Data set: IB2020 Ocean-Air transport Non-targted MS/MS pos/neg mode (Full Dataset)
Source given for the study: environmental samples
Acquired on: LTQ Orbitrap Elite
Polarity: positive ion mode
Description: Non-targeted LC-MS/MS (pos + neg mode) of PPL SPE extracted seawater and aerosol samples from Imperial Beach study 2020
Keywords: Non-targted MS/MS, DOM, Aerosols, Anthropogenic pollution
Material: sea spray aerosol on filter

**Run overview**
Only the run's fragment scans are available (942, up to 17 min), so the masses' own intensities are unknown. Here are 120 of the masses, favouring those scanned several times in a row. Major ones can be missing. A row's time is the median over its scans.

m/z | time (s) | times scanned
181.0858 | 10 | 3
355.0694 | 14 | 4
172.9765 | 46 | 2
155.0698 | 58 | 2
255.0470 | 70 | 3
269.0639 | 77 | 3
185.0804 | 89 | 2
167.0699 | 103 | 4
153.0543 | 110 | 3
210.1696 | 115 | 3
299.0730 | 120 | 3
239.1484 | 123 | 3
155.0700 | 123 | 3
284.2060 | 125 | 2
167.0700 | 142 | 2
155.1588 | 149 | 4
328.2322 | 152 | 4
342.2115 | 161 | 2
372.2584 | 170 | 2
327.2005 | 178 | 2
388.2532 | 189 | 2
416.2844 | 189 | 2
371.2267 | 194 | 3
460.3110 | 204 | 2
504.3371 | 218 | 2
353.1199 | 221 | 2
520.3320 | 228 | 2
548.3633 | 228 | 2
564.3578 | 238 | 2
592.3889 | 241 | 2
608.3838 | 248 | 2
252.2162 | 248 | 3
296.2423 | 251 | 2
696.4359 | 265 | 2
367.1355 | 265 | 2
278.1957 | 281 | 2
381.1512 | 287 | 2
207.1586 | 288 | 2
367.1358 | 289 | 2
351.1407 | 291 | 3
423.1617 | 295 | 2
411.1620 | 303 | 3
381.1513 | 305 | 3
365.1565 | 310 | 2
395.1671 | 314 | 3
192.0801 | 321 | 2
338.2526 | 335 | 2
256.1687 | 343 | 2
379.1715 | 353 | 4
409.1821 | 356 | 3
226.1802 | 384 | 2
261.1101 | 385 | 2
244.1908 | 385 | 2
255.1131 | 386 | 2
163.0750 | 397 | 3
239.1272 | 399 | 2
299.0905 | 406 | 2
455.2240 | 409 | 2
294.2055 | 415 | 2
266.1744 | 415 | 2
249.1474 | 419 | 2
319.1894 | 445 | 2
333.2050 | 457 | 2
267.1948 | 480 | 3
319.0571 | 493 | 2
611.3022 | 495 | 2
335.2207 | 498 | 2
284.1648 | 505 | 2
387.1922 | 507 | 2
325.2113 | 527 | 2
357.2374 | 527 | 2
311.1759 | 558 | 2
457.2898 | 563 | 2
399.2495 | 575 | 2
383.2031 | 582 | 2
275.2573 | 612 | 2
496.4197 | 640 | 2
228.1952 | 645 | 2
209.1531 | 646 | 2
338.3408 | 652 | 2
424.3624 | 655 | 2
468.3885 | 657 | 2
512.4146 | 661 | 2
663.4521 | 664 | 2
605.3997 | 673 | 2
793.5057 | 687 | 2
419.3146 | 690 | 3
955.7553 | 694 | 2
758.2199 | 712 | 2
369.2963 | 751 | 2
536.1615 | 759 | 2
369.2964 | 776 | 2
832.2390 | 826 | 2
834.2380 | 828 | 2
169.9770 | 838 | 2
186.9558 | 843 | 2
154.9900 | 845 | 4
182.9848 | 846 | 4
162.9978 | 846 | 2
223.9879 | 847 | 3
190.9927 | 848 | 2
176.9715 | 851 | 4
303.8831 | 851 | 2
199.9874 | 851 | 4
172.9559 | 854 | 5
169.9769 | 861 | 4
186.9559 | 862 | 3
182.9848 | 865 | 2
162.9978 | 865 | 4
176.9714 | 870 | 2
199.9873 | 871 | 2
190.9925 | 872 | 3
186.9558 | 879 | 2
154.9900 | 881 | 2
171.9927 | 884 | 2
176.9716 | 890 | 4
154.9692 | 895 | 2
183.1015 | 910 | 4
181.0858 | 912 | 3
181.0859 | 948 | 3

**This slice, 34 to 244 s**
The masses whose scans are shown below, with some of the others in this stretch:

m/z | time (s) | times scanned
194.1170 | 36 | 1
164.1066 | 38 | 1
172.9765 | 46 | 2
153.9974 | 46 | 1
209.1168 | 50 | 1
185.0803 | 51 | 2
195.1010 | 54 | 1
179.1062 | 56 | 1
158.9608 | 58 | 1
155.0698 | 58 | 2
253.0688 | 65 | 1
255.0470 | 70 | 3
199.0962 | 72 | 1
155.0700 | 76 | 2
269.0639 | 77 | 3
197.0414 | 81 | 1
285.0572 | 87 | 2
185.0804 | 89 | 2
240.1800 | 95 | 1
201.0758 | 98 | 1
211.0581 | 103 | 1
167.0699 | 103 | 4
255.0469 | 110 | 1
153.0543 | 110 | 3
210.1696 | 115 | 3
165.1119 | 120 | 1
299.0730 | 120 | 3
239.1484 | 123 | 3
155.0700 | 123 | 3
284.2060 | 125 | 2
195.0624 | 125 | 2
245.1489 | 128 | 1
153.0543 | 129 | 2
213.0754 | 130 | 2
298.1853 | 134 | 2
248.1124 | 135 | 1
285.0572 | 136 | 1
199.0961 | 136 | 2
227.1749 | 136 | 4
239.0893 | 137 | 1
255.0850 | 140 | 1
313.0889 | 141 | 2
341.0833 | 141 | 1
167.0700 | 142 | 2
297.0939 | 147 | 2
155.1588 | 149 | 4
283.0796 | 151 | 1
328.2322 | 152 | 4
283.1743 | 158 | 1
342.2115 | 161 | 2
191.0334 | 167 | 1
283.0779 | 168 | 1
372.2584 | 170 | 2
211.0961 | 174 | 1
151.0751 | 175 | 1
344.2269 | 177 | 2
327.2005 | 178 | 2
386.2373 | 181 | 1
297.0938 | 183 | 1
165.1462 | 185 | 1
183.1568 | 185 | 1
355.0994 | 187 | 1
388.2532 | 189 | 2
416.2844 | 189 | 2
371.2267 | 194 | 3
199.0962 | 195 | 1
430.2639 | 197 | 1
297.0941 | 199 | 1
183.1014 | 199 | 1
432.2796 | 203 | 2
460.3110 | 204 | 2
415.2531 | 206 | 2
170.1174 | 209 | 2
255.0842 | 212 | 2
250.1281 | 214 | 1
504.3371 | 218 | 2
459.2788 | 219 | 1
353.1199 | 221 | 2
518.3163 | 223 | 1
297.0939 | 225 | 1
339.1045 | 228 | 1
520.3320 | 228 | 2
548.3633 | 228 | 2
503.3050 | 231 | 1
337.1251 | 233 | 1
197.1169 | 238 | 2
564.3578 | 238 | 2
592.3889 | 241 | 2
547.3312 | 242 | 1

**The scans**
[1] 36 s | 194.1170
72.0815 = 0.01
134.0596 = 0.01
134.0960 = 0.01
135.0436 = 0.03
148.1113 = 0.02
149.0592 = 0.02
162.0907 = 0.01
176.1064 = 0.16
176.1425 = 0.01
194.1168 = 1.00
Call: C11H16NO2+; most likely C11H15NO2 as [M+H]+. No structure assigned. Confidence 0.82.
Fragment ions:
194.1168: precursor
176.1064: C11H14NO+ (H2O lost)
162.0907: C10H12NO+ (CH4O lost)
149.0592: C9H9O2+ (C2H7N lost)
148.1113: C10H14N+ (CH2O2 lost)
135.0436: C8H7O2+ (C3H9N lost)
134.0960: C9H12N+ (C2H4O2 lost)
134.0596: C8H8NO+ (C3H8O lost)

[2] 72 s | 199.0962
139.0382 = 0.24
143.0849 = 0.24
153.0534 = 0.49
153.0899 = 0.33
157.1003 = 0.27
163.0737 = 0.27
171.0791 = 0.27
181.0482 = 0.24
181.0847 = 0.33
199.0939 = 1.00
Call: Composition C10H15O4+; not identified further. Confidence 0.97.
Fragment ions:
199.0939: precursor
181.0847: C10H13O3+ (H2O lost)
153.0899: C9H13O2+ (CH2O2 lost)
153.0534: C8H9O3+ (C2H6O lost)
139.0382: C7H7O3+ (C3H8O lost)

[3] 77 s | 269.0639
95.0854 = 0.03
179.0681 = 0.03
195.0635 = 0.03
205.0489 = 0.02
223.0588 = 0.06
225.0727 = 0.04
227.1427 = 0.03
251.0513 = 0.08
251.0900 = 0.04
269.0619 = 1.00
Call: Losses from the precursor: CH2O2 to 223.0588, CH2O2 + H2O to 205.0489, C2H2O3 to 195.0635. By mass alone: 95.0854 C7H11+. No confident formula. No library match.

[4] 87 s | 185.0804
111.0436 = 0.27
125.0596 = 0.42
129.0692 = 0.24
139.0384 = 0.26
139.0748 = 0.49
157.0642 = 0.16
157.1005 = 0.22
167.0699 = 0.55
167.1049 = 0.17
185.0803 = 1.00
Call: C9H13O4+; most likely C9H12O4 as [M+H]+. No structure assigned. Confidence 0.83.
Fragment ions:
185.0803: precursor
167.0699: C9H11O3+ (H2O lost)
139.0748: C8H11O2+ (CH2O2 lost)
139.0384: C7H7O3+ (C2H6O lost)
125.0596: C7H9O2+ (C2H4O2 lost)
111.0436: C6H7O2+ (C3H6O2 lost)

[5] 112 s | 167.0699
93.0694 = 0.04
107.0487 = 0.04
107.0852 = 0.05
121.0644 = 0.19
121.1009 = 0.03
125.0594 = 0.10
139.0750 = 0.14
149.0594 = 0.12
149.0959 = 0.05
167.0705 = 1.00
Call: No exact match. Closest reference: 3,4-dihydroxyphenylglycol, OCC(O)c1ccc(O)c(O)c1 ([M+H-H2O]+ 153.0546), shifted by +14.0157 (+CH2). That gives C9H11O3+. Suggests one more CH2 (methylated form or homolog). The scaffold is a hypothesis.
Fragment ions:
167.0705: precursor
149.0594: C9H9O2+ (H2O lost)
139.0750: C8H11O2+ (CO lost)
125.0594: C7H9O2+ (C2H2O lost)
121.0644: C8H9O+ (CH2O2 lost)
107.0487: C7H7O+ (C2H4O2 lost)
93.0694: C7H9+ (C2H2O3 lost)

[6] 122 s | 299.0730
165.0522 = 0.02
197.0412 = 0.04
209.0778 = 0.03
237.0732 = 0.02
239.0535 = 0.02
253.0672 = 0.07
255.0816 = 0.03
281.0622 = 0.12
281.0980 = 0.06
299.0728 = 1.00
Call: C11H16NaO8+; most likely C11H16O8 as [M+Na]+. No structure assigned. Confidence 0.95.
Fragment ions:
299.0728: precursor
281.0622: C11H14NaO7+ (H2O lost)
253.0672: C10H14NaO6+ (CH2O2 lost)
239.0535: C11H11O6+
237.0732: C10H14NaO5+ (CH2O3 lost)
209.0778: C9H14NaO4+ (C2H2O4 lost)
197.0412: C7H10NaO5+
165.0522: C7H10NaO3+

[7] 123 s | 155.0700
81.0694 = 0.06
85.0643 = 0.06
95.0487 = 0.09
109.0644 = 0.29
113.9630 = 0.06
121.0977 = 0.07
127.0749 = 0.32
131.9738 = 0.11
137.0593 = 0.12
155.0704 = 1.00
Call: Composition C8H11O3+; not identified further. Confidence 0.99.
Fragment ions:
155.0704: precursor
137.0593: C8H9O2+ (H2O lost)
127.0749: C7H11O2+ (CO lost)
109.0644: C7H9O+ (CH2O2 lost)
95.0487: C6H7O+ (C2H4O2 lost)
85.0643: C5H9O+ (C3H2O2 lost)
81.0694: C6H9+ (C2H2O3 lost)

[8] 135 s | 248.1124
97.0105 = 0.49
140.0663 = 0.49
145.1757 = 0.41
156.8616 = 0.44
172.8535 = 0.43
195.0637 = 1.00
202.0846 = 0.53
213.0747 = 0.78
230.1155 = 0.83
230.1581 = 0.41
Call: Best ion formula, uncertain: C10H18NO6+.

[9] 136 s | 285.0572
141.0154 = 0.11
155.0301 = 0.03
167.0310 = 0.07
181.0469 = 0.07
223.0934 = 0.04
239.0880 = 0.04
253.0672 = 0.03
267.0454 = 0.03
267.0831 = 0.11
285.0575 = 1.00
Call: Composition C10H14NaO8+; not identified further. Confidence 0.94.
Fragment ions:
285.0575: precursor
181.0469: C7H10NaO4+
167.0310: C6H8NaO4+
155.0301: C5H8NaO4+
141.0154: C4H6NaO4+

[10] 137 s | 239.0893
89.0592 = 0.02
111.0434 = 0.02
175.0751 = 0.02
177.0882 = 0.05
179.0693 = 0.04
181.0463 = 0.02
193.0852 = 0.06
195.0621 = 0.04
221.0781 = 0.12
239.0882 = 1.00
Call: C10H16NaO5+; most likely C10H16O5 as [M+Na]+. No structure assigned. Confidence 0.98.
Fragment ions:
239.0882: precursor
221.0781: C10H14NaO4+ (H2O lost)
195.0621: C8H12NaO4+ (C2H4O lost)
181.0463: C7H10NaO4+ (C3H6O lost)
179.0693: C10H11O3+
177.0882: C9H14NaO2+ (CH2O3 lost)
111.0434: C6H7O2+
89.0592: C4H9O2+

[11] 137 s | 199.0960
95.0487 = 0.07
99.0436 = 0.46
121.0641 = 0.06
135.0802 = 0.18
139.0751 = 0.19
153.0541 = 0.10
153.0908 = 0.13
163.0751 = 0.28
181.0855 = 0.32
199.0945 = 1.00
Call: C10H15O4+; most likely C10H14O4 as [M+H]+. No structure assigned. Confidence 0.84.
Possible structures for C10H14O4 [M+H]+ (probability):
1-(2-methyl-5-oxooxolan-2-yl)pentane-1,4-dione, CC(=O)CCC(=O)C1(C)CCC(=O)O1: 20%
something else: 80%
Fragment ions:
199.0945: precursor
181.0855: C10H13O3+ (H2O lost)
163.0751: C10H11O2+ (2 H2O lost)
153.0908: C9H13O2+ (CH2O2 lost)
153.0541: C8H9O3+ (C2H6O lost)
139.0751: C8H11O2+ (C2H4O2 lost)
135.0802: C9H11O+ (CH2O2 + H2O lost)
121.0641: C8H9O+ (C2H6O3 lost)
99.0436: C5H7O2+
95.0487: C6H7O+

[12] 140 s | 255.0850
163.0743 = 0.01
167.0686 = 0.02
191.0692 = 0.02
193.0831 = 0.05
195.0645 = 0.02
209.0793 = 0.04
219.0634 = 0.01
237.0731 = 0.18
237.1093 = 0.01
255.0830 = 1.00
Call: Best ion formula, uncertain: C10H16NaO6+. Confidence 0.77.
Fragment ions:
255.0830: precursor
237.0731: C10H14NaO5+ (H2O lost)
195.0645: C10H11O4+
193.0831: C9H14NaO3+ (CH2O3 lost)
167.0686: C9H11O3+
163.0743: C10H11O2+

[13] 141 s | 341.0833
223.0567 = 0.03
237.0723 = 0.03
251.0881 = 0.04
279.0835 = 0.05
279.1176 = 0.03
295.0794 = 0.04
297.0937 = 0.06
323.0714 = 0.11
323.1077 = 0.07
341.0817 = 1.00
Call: C13H18NaO9+; most likely C13H18O9 as [M+Na]+. No structure assigned. Confidence 0.94.
Fragment ions:
341.0817: precursor
297.0937: C12H18NaO7+ (CO2 lost)
279.0835: C12H16NaO6+ (CH2O3 lost)
251.0881: C11H16NaO5+ (C2H2O4 lost)
237.0723: C10H14NaO5+
223.0567: C9H12NaO5+

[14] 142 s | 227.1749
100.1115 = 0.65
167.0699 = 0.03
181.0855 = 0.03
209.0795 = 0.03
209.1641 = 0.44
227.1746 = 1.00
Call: Tentatively 1,8-diazacyclotetradecane-2,7-dione, O=C1CCCCC(=O)NCCCCCCN1 (C12H22N2O2, [M+H]+). Confidence 0.63.
Possible structures for C12H22N2O2 [M+H]+ (probability):
1,8-diazacyclotetradecane-2,7-dione, O=C1CCCCC(=O)NCCCCCCN1: 63%
something else: 37%
Fragment ions:
227.1746: precursor
209.1641: C12H21N2O+ (H2O lost)
100.1115: C6H14N+

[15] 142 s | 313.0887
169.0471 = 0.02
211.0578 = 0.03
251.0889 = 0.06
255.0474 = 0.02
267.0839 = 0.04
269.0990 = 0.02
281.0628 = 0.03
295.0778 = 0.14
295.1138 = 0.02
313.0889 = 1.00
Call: C12H18NaO8+; most likely C12H18O8 as [M+Na]+. No structure assigned. Confidence 0.79.
Fragment ions:
313.0889: precursor
295.0778: C12H16NaO7+ (H2O lost)
281.0628: C11H14NaO7+ (CH4O lost)
269.0990: C11H18NaO6+ (CO2 lost)
255.0474: C9H12NaO7+ (C3H6O lost)
251.0889: C11H16NaO5+ (CH2O3 lost)
211.0578: C8H12NaO5+
169.0471: C6H10NaO4+

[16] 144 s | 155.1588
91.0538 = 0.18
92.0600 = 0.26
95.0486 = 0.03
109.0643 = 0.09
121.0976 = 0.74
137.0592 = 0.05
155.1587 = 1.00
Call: No confident formula. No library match.

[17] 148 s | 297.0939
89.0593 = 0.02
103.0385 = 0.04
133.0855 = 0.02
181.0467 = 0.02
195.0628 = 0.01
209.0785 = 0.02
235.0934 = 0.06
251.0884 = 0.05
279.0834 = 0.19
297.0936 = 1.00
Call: C12H18NaO7+; most likely C12H18O7 as [M+Na]+. No structure assigned. Confidence 0.89.
Fragment ions:
297.0936: precursor
279.0834: C12H16NaO6+ (H2O lost)
251.0884: C11H16NaO5+ (CH2O2 lost)
235.0934: C11H16NaO4+ (CH2O3 lost)
209.0785: C9H14NaO4+ (C3H4O3 lost)
195.0628: C8H12NaO4+
181.0467: C7H10NaO4+
133.0855: C6H13O3+
103.0385: C4H7O3+
89.0593: C4H9O2+

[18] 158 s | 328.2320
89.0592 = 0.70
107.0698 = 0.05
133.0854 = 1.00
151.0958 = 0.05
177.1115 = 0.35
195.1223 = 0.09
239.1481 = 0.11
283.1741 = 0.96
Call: Tentatively CCOCCOCCOCCOCCOCCOCCO (C14H30O7, [M+NH4]+). Confidence 0.63.
Possible structures for C14H30O7 [M+NH4]+ (probability):
CCOCCOCCOCCOCCOCCOCCO: 63%
something else: 37%
Fragment ions:
283.1741: C12H27O7+ (C2H7N lost)
239.1481: C10H23O6+ (C4H11NO lost)
195.1223: C8H19O5+
177.1115: C8H17O4+
151.0958: C6H15O4+
133.0854: C6H13O3+
107.0698: C4H11O3+
89.0592: C4H9O2+

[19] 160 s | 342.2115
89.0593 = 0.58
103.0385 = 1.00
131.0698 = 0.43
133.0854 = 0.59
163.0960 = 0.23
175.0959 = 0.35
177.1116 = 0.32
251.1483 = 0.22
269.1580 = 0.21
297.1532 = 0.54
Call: [M+NH4]+ of C14H28O8; a weak lead is CCOC(=O)COCCOCCOCCOCCOCCO or something close to it. Confidence 0.51.
Possible structures for C14H28O8 [M+NH4]+ (probability):
CCOC(=O)COCCOCCOCCOCCOCCO: 42%
something else: 58%
Fragment ions:
297.1532: C12H25O8+ (C2H7N lost)
269.1580: C11H25O7+ (C3H7NO lost)
251.1483: C11H23O6+ (C3H9NO2 lost)
177.1116: C8H17O4+
175.0959: C8H15O4+
163.0960: C7H15O4+
133.0854: C6H13O3+
131.0698: C6H11O3+
103.0385: C4H7O3+
89.0593: C4H9O2+

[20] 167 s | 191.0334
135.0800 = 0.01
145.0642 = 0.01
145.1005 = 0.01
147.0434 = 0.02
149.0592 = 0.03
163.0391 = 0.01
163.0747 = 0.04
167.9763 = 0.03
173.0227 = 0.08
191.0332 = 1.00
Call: C10H7O4+; most likely C10H6O4 as [M+H]+. No structure assigned.

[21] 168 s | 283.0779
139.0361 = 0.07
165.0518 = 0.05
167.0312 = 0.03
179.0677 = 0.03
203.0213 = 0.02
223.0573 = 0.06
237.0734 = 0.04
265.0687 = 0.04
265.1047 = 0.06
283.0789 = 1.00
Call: C11H16NaO7+; most likely C11H16O7 as [M+Na]+. No structure assigned. Confidence 0.86.
Fragment ions:
283.0789: precursor
223.0573: C9H12NaO5+ (C2H4O2 lost)
179.0677: C8H12NaO3+
167.0312: C6H8NaO4+
165.0518: C7H10NaO3+
139.0361: C5H8NaO3+

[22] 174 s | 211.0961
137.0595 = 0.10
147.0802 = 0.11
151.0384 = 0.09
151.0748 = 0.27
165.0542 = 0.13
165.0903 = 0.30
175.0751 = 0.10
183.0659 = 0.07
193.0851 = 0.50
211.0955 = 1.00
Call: C11H15O4+; most likely C11H14O4 as [M+H]+. No structure assigned. Confidence 0.87.
Fragment ions:
211.0955: precursor
193.0851: C11H13O3+ (H2O lost)
175.0751: C11H11O2+ (2 H2O lost)
165.0903: C10H13O2+ (CH2O2 lost)
165.0542: C9H9O3+ (C2H6O lost)
151.0748: C9H11O2+ (C2H4O2 lost)
151.0384: C8H7O3+ (C3H8O lost)
147.0802: C10H11O+ (CH2O2 + H2O lost)
137.0595: C8H9O2+ (C3H6O2 lost)

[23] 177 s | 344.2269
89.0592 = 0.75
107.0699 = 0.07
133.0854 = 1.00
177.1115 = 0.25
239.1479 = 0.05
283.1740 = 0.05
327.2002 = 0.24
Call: heptaethylene glycol, OCCOCCOCCOCCOCCOCCOCCO; C14H30O8, [M+NH4]+. No standard was run. Confidence 0.96. Class: Organooxygen compounds.
Possible structures for C14H30O8 [M+NH4]+ (probability):
heptaethylene glycol, OCCOCCOCCOCCOCCOCCOCCO: 96%
something else: 4%
Fragment ions:
327.2002: C14H31O8+ (NH3 lost)
283.1740: C12H27O7+ (*OCCOCCOCCOCCOCCOCCO)
239.1479: C10H23O6+ (*OCCOCCOCCOCCOCCO)
177.1115: C8H17O4+ (*CCOCCOCCOCCO)
133.0854: C6H13O3+ (*CCOCCOCCO)
107.0699: C4H11O3+ (*OCCOCCO)
89.0592: C4H9O2+ (*CCOCCO)

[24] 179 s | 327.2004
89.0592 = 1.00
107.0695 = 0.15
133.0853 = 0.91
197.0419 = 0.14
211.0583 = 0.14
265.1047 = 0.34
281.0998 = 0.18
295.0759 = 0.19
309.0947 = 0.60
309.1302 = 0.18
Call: Comes out with scan 23, and together they fit one molecule, C14H30O8, as [M+NH4]+ there and [M+H]+ here. Tentatively heptaethylene glycol, OCCOCCOCCOCCOCCOCCOCCO (C14H30O8, [M+H]+).

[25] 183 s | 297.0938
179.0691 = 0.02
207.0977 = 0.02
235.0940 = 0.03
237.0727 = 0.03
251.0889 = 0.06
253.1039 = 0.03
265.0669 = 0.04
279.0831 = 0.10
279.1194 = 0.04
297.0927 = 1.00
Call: C12H18NaO7+; most likely C12H18O7 as [M+Na]+. No structure assigned. Confidence 0.84.
Fragment ions:
297.0927: precursor
279.0831: C12H16NaO6+ (H2O lost)
265.0669: C11H14NaO6+ (CH4O lost)
253.1039: C11H18NaO5+ (CO2 lost)
251.0889: C11H16NaO5+ (CH2O2 lost)
237.0727: C10H14NaO5+ (C2H4O2 lost)
235.0940: C11H16NaO4+ (CH2O3 lost)
207.0977: C10H16NaO3+ (C2H2O4 lost)
179.0691: C10H11O3+

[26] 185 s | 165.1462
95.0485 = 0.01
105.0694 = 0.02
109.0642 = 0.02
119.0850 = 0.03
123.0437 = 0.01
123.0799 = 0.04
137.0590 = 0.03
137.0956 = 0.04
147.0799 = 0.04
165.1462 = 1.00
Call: Best ion formula, uncertain: C11H18N+. What was isolated is the M+1 isotope of that ion.

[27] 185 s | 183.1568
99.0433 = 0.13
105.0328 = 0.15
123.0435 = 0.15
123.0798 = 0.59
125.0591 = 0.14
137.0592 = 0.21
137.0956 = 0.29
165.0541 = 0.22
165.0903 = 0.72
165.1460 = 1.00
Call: Losses from the precursor: H2O to 165.1460. No confident formula. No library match.

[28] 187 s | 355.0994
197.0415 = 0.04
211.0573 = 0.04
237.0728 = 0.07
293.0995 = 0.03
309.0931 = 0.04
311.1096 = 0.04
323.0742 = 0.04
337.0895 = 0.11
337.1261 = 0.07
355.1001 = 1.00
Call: C14H20NaO9+; most likely C14H20O9 as [M+Na]+. No structure assigned. Confidence 0.95.
Fragment ions:
355.1001: precursor
311.1096: C13H20NaO7+ (CO2 lost)
309.0931: C13H18NaO7+ (CH2O2 lost)
237.0728: C10H14NaO5+
211.0573: C8H12NaO5+
197.0415: C7H10NaO5+

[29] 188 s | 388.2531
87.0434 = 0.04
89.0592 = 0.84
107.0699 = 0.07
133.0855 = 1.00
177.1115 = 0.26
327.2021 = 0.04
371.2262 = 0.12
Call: [M+NH4]+ of C16H34O9, probably Octaethylene glycol, OCCOCCOCCOCCOCCOCCOCCOCCO. Confidence 0.89.
Possible structures for C16H34O9 [M+NH4]+ (probability):
Octaethylene glycol, OCCOCCOCCOCCOCCOCCOCCOCCO: 89%
something else: 11%
Fragment ions:
371.2262: C16H35O9+ (NH3 lost)
177.1115: C8H17O4+ (*CCOCCOCCOCCO)
133.0855: C6H13O3+ (*CCOCCOCCO)
107.0699: C4H11O3+ (*OCCOCCO)
89.0592: C4H9O2+ (*CCOCCO)
87.0434: C4H7O2+

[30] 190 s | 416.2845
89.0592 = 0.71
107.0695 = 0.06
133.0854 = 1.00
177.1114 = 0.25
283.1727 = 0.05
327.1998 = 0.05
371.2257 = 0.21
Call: C18H42NO9+; most likely C18H38O9 as [M+NH4]+. No structure assigned. Confidence 0.83. Class: Organooxygen compounds.
Possible structures for C18H38O9 [M+NH4]+ (probability):
3,6,9,12,15,18,21,24-octaoxahexacosan-1-ol, CCOCCOCCOCCOCCOCCOCCOCCOCCO: 41%
something else: 59%
Fragment ions:
371.2257: C16H35O9+ (C2H7N lost)
327.1998: C14H31O8+ (C4H11NO lost)
177.1114: C8H17O4+
133.0854: C6H13O3+
107.0695: C4H11O3+
89.0592: C4H9O2+

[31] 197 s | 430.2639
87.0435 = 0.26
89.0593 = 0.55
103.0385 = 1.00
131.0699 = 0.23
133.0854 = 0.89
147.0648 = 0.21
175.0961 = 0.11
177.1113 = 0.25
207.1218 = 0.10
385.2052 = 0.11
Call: Tentatively CCOC(=O)COCCOCCOCCOCCOCCOCCOCCO (C18H36O10, [M+NH4]+). Confidence 0.69. Class: Carboxylic acids and derivatives.
Possible structures for C18H36O10 [M+NH4]+ (probability):
CCOC(=O)COCCOCCOCCOCCOCCOCCOCCO: 69%
COC(=O)CCOCCOCCOCCOCCOCCOCCOCCO: 5%
something else: 26%
Fragment ions:
385.2052: C16H33O10+ (C2H7N lost)
207.1218: C9H19O5+
177.1113: C8H17O4+
175.0961: C8H15O4+
147.0648: C6H11O4+
133.0854: C6H13O3+
131.0699: C6H11O3+
103.0385: C4H7O3+
89.0593: C4H9O2+
87.0435: C4H7O2+

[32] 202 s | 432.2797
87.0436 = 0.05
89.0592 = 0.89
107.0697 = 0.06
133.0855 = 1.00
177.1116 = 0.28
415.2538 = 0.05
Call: [M+NH4]+ of C18H38O10, probably Nonaethylene glycol, OCCOCCOCCOCCOCCOCCOCCOCCOCCO. Confidence 0.88. Class: Organooxygen compounds.
Possible structures for C18H38O10 [M+NH4]+ (probability):
Nonaethylene glycol, OCCOCCOCCOCCOCCOCCOCCOCCOCCO: 88%
something else: 12%
Fragment ions:
177.1116: C8H17O4+ (*CCOCCOCCOCCO)
133.0855: C6H13O3+ (*CCOCCOCCO)
107.0697: C4H11O3+ (*OCCOCCO)
89.0592: C4H9O2+ (*CCOCCO)
87.0436: C4H7O2+

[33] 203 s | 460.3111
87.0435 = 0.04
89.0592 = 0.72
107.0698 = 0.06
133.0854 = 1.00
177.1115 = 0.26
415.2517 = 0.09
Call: Tentatively PEG-10EO, CCOCCOCCOCCOCCOCCOCCOCCOCCOCCO (C20H42O10, [M+NH4]+). Confidence 0.54. Class: Organooxygen compounds.
Possible structures for C20H42O10 [M+NH4]+ (probability):
PEG-10EO, CCOCCOCCOCCOCCOCCOCCOCCOCCOCCO: 54%
something else: 46%
Fragment ions:
415.2517: C18H39O10+ (C2H7N lost)
177.1115: C8H17O4+
133.0854: C6H13O3+
107.0698: C4H11O3+
89.0592: C4H9O2+
87.0435: C4H7O2+

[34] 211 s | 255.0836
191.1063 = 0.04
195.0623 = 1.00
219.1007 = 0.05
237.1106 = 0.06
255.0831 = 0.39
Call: C10H16NaO6+; most likely C10H16O6 as [M+Na]+. No structure assigned. Confidence 0.97.
Possible structures for C10H16O6 [M+Na]+ (probability):
4-acetyloxyoctanedioic acid, CC(=O)OC(CCCC(=O)O)CCC(=O)O: 9%
3-(2-acetyloxypropan-2-yl)pentanedioic acid, CC(=O)OC(C)(C)C(CC(=O)O)CC(=O)O: 4%
something else: 87%
Fragment ions:
255.0831: precursor
195.0623: C8H12NaO4+ (C2H4O2 lost)

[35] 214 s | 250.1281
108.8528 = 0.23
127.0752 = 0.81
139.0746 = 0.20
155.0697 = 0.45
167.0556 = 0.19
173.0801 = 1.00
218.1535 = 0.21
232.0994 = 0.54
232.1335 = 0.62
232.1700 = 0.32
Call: Appears at about the same time as scan 34, and together they fit one molecule, C10H16O6, as [M+Na]+ there and [M+NH4]+ here. That would make the ion C10H20NO6+.
Possible structures for C10H16O6 [M+NH4]+ (probability):
2-(2-acetyloxypropyl)-3-methylbutanedioic acid, CC(=O)OC(C)CC(C(=O)O)C(C)C(=O)O: 10%
something else: 90%
Fragment ions:
173.0801: C8H13O4+ (C2H7NO2 lost)
155.0697: C8H11O3+
139.0746: C8H11O2+
127.0752: C7H11O2+

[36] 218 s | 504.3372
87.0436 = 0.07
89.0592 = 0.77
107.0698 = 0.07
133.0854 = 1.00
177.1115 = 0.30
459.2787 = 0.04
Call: Tentatively CCOCCOCCOCCOCCOCCOCCOCCOCCOCCOCCO (C22H46O11, [M+NH4]+). Confidence 0.64. Class: Organooxygen compounds.
Possible structures for C22H46O11 [M+NH4]+ (probability):
CCOCCOCCOCCOCCOCCOCCOCCOCCOCCOCCO: 64%
OCCOCCOCCOCCOCCCCOCCOCCOCCOCCOCCO: 3%
something else: 33%
Fragment ions:
459.2787: C20H43O11+ (C2H7N lost)
177.1115: C8H17O4+
133.0854: C6H13O3+
107.0698: C4H11O3+
89.0592: C4H9O2+
87.0436: C4H7O2+

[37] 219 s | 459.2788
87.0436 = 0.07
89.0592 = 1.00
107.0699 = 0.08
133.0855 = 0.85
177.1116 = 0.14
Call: [M+H]+ of C20H42O11, probably decaethylene glycol, OCCOCCOCCOCCOCCOCCOCCOCCOCCOCCO. Confidence 0.72. Class: Organooxygen compounds.
Possible structures for C20H42O11 [M+H]+ (probability):
decaethylene glycol, OCCOCCOCCOCCOCCOCCOCCOCCOCCOCCO: 72%
something else: 28%
Fragment ions:
177.1116: C8H17O4+ (*CCOCCOCCOCCO)
133.0855: C6H13O3+ (*CCOCCOCCO)
107.0699: C4H11O3+ (*OCCOCCO)
89.0592: C4H9O2+ (*CCOCCO)
87.0436: C4H7O2+

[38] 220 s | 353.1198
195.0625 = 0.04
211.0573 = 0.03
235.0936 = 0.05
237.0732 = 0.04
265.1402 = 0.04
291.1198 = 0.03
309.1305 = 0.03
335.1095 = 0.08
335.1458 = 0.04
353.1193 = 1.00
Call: C15H22NaO8+; most likely C15H22O8 as [M+Na]+. No structure assigned. Confidence 0.79.
Fragment ions:
353.1193: precursor
335.1095: C15H20NaO7+ (H2O lost)
309.1305: C14H22NaO6+ (CO2 lost)
291.1198: C14H20NaO5+ (CH2O3 lost)
265.1402: C13H22NaO4+ (C2O4 lost)
237.0732: C10H14NaO5+
235.0936: C11H16NaO4+
211.0573: C8H12NaO5+
195.0625: C8H12NaO4+

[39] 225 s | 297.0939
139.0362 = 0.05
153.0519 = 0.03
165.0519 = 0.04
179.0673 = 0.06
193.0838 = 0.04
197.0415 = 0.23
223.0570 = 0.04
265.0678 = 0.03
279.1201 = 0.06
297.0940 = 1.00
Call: C12H18NaO7+; most likely C12H18O7 as [M+Na]+. No structure assigned. Confidence 0.86.
Fragment ions:
297.0940: precursor
265.0678: C11H14NaO6+ (CH4O lost)
223.0570: C9H12NaO5+ (C3H6O2 lost)
197.0415: C7H10NaO5+
179.0673: C8H12NaO3+
165.0519: C7H10NaO3+
153.0519: C6H10NaO3+
139.0362: C5H8NaO3+

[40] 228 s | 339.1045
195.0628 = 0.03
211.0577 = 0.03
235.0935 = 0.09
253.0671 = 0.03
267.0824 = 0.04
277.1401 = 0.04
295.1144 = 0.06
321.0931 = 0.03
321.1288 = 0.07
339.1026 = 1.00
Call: C14H20NaO8+; most likely C14H20O8 as [M+Na]+. No structure assigned. Confidence 0.80.
Fragment ions:
339.1026: precursor
321.0931: C14H18NaO7+ (H2O lost)
295.1144: C13H20NaO6+ (CO2 lost)
267.0824: C11H16NaO6+ (C3H4O2 lost)
253.0671: C10H14NaO6+ (C4H6O2 lost)
235.0935: C11H16NaO4+
211.0577: C8H12NaO5+
195.0628: C8H12NaO4+

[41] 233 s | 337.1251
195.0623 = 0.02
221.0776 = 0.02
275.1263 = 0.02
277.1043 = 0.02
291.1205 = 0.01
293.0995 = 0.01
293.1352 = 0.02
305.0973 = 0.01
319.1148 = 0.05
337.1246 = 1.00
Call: C15H22NaO7+; most likely C15H22O7 as [M+Na]+. No structure assigned. Confidence 0.96.
Fragment ions:
337.1246: precursor
319.1148: C15H20NaO6+ (H2O lost)
293.1352: C14H22NaO5+ (CO2 lost)
277.1043: C13H18NaO5+ (C2H4O2 lost)
221.0776: C10H14NaO4+
195.0623: C8H12NaO4+

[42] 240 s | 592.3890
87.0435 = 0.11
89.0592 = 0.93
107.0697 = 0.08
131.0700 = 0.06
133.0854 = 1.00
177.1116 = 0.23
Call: C26H58NO13+; most likely C26H54O13 as [M+NH4]+. No structure assigned. Confidence 0.77. Class: Organooxygen compounds.
Possible structures for C26H54O13 [M+NH4]+ (probability):
CCOCCOCCOCCOCCOCCOCCOCCOCCOCCOCCOCCOCCO: 43%
OCCOCCOCCOCCOCCOCCCCOCCOCCOCCOCCOCCOCCO: 5%
something else: 52%
Fragment ions:
177.1116: C8H17O4+
133.0854: C6H13O3+
131.0700: C6H11O3+
107.0697: C4H11O3+
89.0592: C4H9O2+
87.0435: C4H7O2+

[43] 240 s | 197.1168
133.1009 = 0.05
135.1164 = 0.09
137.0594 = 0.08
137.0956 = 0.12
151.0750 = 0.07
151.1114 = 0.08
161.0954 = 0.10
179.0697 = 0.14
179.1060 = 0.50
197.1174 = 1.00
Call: [M+H]+ of C11H16O3; probably Loliolide, CC1(C)CC(O)CC2(C)OC(=O)C=C12 or a near isomer. Confidence 0.82. Class: Benzofurans.
Possible structures for C11H16O3 [M+H]+ (probability):
Loliolide, CC1(C)CC(O)CC2(C)OC(=O)C=C12: 42%
something else: 58%
Fragment ions:
197.1174: precursor
179.1060: C11H15O2+ (H2O lost)
161.0954: C11H13O+ (2 H2O lost)
151.1114: C10H15O+ (CH2O2 lost)
151.0750: C9H11O2+ (C2H6O lost)
137.0956: C9H13O+ (C2H4O2 lost)
137.0594: C8H9O2+ (C3H8O lost)
135.1164: C10H15+ (CH2O3 lost)
133.1009: C10H13+ (CH2O2 + H2O lost)

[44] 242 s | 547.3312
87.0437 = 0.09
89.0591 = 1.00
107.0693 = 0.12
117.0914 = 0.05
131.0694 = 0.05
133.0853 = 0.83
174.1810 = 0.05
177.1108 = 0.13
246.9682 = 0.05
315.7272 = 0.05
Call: [M+H]+ of C24H50O13, probably dodecaethylene glycol, OCCOCCOCCOCCOCCOCCOCCOCCOCCOCCOCCOCCO. Confidence 0.83. Class: Organooxygen compounds.
Possible structures for C24H50O13 [M+H]+ (probability):
dodecaethylene glycol, OCCOCCOCCOCCOCCOCCOCCOCCOCCOCCOCCOCCO: 83%
something else: 17%
Fragment ions:
177.1108: C8H17O4+ (*CCOCCOCCOCCO)
133.0853: C6H13O3+ (*CCOCCOCCO)
131.0694: C6H11O3+
117.0914: C6H13O2+
107.0693: C4H11O3+ (*OCCOCCO)
89.0591: C4H9O2+ (*CCOCCO)
87.0437: C4H7O2+

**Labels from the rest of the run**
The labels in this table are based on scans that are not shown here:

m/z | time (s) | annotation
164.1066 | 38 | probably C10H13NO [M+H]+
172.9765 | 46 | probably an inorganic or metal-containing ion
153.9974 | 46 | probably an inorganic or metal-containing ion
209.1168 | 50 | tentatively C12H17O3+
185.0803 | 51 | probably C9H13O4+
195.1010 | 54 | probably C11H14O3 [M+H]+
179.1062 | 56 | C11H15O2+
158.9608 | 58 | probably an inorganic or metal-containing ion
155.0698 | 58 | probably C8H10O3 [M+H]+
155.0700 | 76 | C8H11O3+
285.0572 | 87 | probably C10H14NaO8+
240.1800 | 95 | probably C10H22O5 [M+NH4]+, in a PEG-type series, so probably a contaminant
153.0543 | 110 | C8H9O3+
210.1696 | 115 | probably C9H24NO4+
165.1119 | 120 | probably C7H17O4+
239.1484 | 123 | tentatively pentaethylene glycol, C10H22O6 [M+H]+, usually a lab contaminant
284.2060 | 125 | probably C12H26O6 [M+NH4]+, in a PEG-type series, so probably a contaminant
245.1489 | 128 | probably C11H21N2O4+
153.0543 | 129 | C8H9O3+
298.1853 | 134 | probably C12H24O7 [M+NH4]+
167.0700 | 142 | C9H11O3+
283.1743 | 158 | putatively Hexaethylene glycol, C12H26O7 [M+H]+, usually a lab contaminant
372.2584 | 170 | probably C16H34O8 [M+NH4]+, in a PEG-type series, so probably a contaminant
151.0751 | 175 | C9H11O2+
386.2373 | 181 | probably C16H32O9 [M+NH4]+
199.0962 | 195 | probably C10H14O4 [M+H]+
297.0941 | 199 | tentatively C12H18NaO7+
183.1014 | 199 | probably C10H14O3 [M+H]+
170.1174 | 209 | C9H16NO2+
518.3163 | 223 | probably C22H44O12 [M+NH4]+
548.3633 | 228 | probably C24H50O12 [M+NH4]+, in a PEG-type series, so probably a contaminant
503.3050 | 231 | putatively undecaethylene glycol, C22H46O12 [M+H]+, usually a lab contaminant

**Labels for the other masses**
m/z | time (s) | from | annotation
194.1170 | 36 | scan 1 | probably C11H15NO2 [M+H]+
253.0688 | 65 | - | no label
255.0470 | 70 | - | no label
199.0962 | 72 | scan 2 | C10H15O4+
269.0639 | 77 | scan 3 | no label
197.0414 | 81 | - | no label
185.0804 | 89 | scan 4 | probably C9H12O4 [M+H]+
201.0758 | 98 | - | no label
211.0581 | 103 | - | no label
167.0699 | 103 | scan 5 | C9H11O3+
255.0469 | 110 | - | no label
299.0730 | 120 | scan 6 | probably C11H16O8 [M+Na]+
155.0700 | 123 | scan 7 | C8H11O3+
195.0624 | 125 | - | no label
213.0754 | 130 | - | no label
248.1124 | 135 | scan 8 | tentatively C10H18NO6+
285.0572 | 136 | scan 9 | C10H14NaO8+
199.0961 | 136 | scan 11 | probably C10H14O4 [M+H]+
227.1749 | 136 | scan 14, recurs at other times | tentatively 1,8-diazacyclotetradecane-2,7-dione, C12H22N2O2 [M+H]+, usually a lab contaminant (perhaps background, or a peak's tail)
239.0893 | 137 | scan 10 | probably C10H16O5 [M+Na]+
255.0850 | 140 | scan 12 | tentatively C10H16NaO6+
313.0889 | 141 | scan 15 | probably C12H18O8 [M+Na]+
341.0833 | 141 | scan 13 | probably C13H18O9 [M+Na]+
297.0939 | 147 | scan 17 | probably C12H18O7 [M+Na]+
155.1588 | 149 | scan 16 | no label
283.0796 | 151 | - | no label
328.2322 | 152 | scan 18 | tentatively CCOCCOCCOCCOCCOCCOCCO, C14H30O7 [M+NH4]+, usually a lab contaminant
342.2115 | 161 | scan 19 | tentatively CCOC(=O)COCCOCCOCCOCCOCCO or an isomer, C14H28O8 [M+NH4]+, usually a lab contaminant
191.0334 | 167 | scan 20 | probably C10H6O4 [M+H]+
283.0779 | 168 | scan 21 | probably C11H16O7 [M+Na]+
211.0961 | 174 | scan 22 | probably C11H14O4 [M+H]+
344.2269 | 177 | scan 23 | heptaethylene glycol, C14H30O8 [M+NH4]+, usually a lab contaminant
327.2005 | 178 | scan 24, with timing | probably [M+H]+ of the molecule that gives 344.2269 (heptaethylene glycol), usually a lab contaminant
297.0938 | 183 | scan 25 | probably C12H18O7 [M+Na]+
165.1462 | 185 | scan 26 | perhaps an isotope peak of C11H18N+
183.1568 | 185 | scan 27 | no label
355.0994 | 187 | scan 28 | probably C14H20O9 [M+Na]+
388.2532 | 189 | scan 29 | likely Octaethylene glycol, C16H34O9 [M+NH4]+, usually a lab contaminant
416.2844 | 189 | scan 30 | probably C18H38O9 [M+NH4]+, in a PEG-type series, so probably a contaminant
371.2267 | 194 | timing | probably [M+H]+ of the molecule that gives 388.2532 (likely Octaethylene glycol), usually a lab contaminant
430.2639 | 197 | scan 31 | tentatively CCOC(=O)COCCOCCOCCOCCOCCOCCOCCO, C18H36O10 [M+NH4]+, usually a lab contaminant
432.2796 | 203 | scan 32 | likely Nonaethylene glycol, C18H38O10 [M+NH4]+, usually a lab contaminant
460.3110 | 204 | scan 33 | tentatively PEG-10EO, C20H42O10 [M+NH4]+, usually a lab contaminant
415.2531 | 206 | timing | probably [M+H]+ of the molecule that gives 432.2796 (likely Nonaethylene glycol), usually a lab contaminant
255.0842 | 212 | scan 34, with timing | probably [M+Na]+ of the molecule that gives 250.1281 (C10H16O6)
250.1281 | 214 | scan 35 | probably C10H16O6 [M+NH4]+
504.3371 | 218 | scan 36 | tentatively CCOCCOCCOCCOCCOCCOCCOCCOCCOCCOCCO, C22H46O11 [M+NH4]+, usually a lab contaminant
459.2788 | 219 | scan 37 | likely decaethylene glycol, C20H42O11 [M+H]+, usually a lab contaminant
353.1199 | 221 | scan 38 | probably C15H22O8 [M+Na]+
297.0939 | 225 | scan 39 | probably C12H18O7 [M+Na]+
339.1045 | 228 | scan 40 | probably C14H20O8 [M+Na]+
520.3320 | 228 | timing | probably [M+NH4]+ of the molecule that gives 503.3050 (putatively undecaethylene glycol), usually a lab contaminant
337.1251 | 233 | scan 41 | probably C15H22O7 [M+Na]+
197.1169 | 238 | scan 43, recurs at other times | likely Loliolide or an isomer, C11H16O3 [M+H]+ (perhaps background, or a peak's tail)
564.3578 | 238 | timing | probably [M+NH4]+ of the molecule that gives 547.3312 (likely dodecaethylene glycol), usually a lab contaminant
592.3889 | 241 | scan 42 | probably C26H54O13 [M+NH4]+, in a PEG-type series, so probably a contaminant
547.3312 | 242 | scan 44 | likely dodecaethylene glycol, C24H50O13 [M+H]+, usually a lab contaminant

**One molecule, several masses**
- At 177 s, 2 masses probably come from one molecule, heptaethylene glycol (C14H30O8), usually a lab contaminant: 344.2269 [M+NH4]+ and 327.2005 [M+H]+.
- At 189 s, 2 masses probably come from one molecule, likely Octaethylene glycol (C16H34O9), usually a lab contaminant: 388.2532 [M+NH4]+ and 371.2267 [M+H]+.
- At 203 s, 2 masses probably come from one molecule, likely Nonaethylene glycol (C18H38O10), usually a lab contaminant: 432.2796 [M+NH4]+ and 415.2531 [M+H]+.
- At 214 s, 2 masses probably come from one molecule, C10H16O6: 250.1281 [M+NH4]+ and 255.0842 [M+Na]+.
- At 231 s, 2 masses probably come from one molecule, putatively undecaethylene glycol (C22H46O12), usually a lab contaminant: 503.3050 [M+H]+ and 520.3320 [M+NH4]+.
- At 242 s, 2 masses probably come from one molecule, likely dodecaethylene glycol (C24H50O13), usually a lab contaminant: 547.3312 [M+H]+ and 564.3578 [M+NH4]+.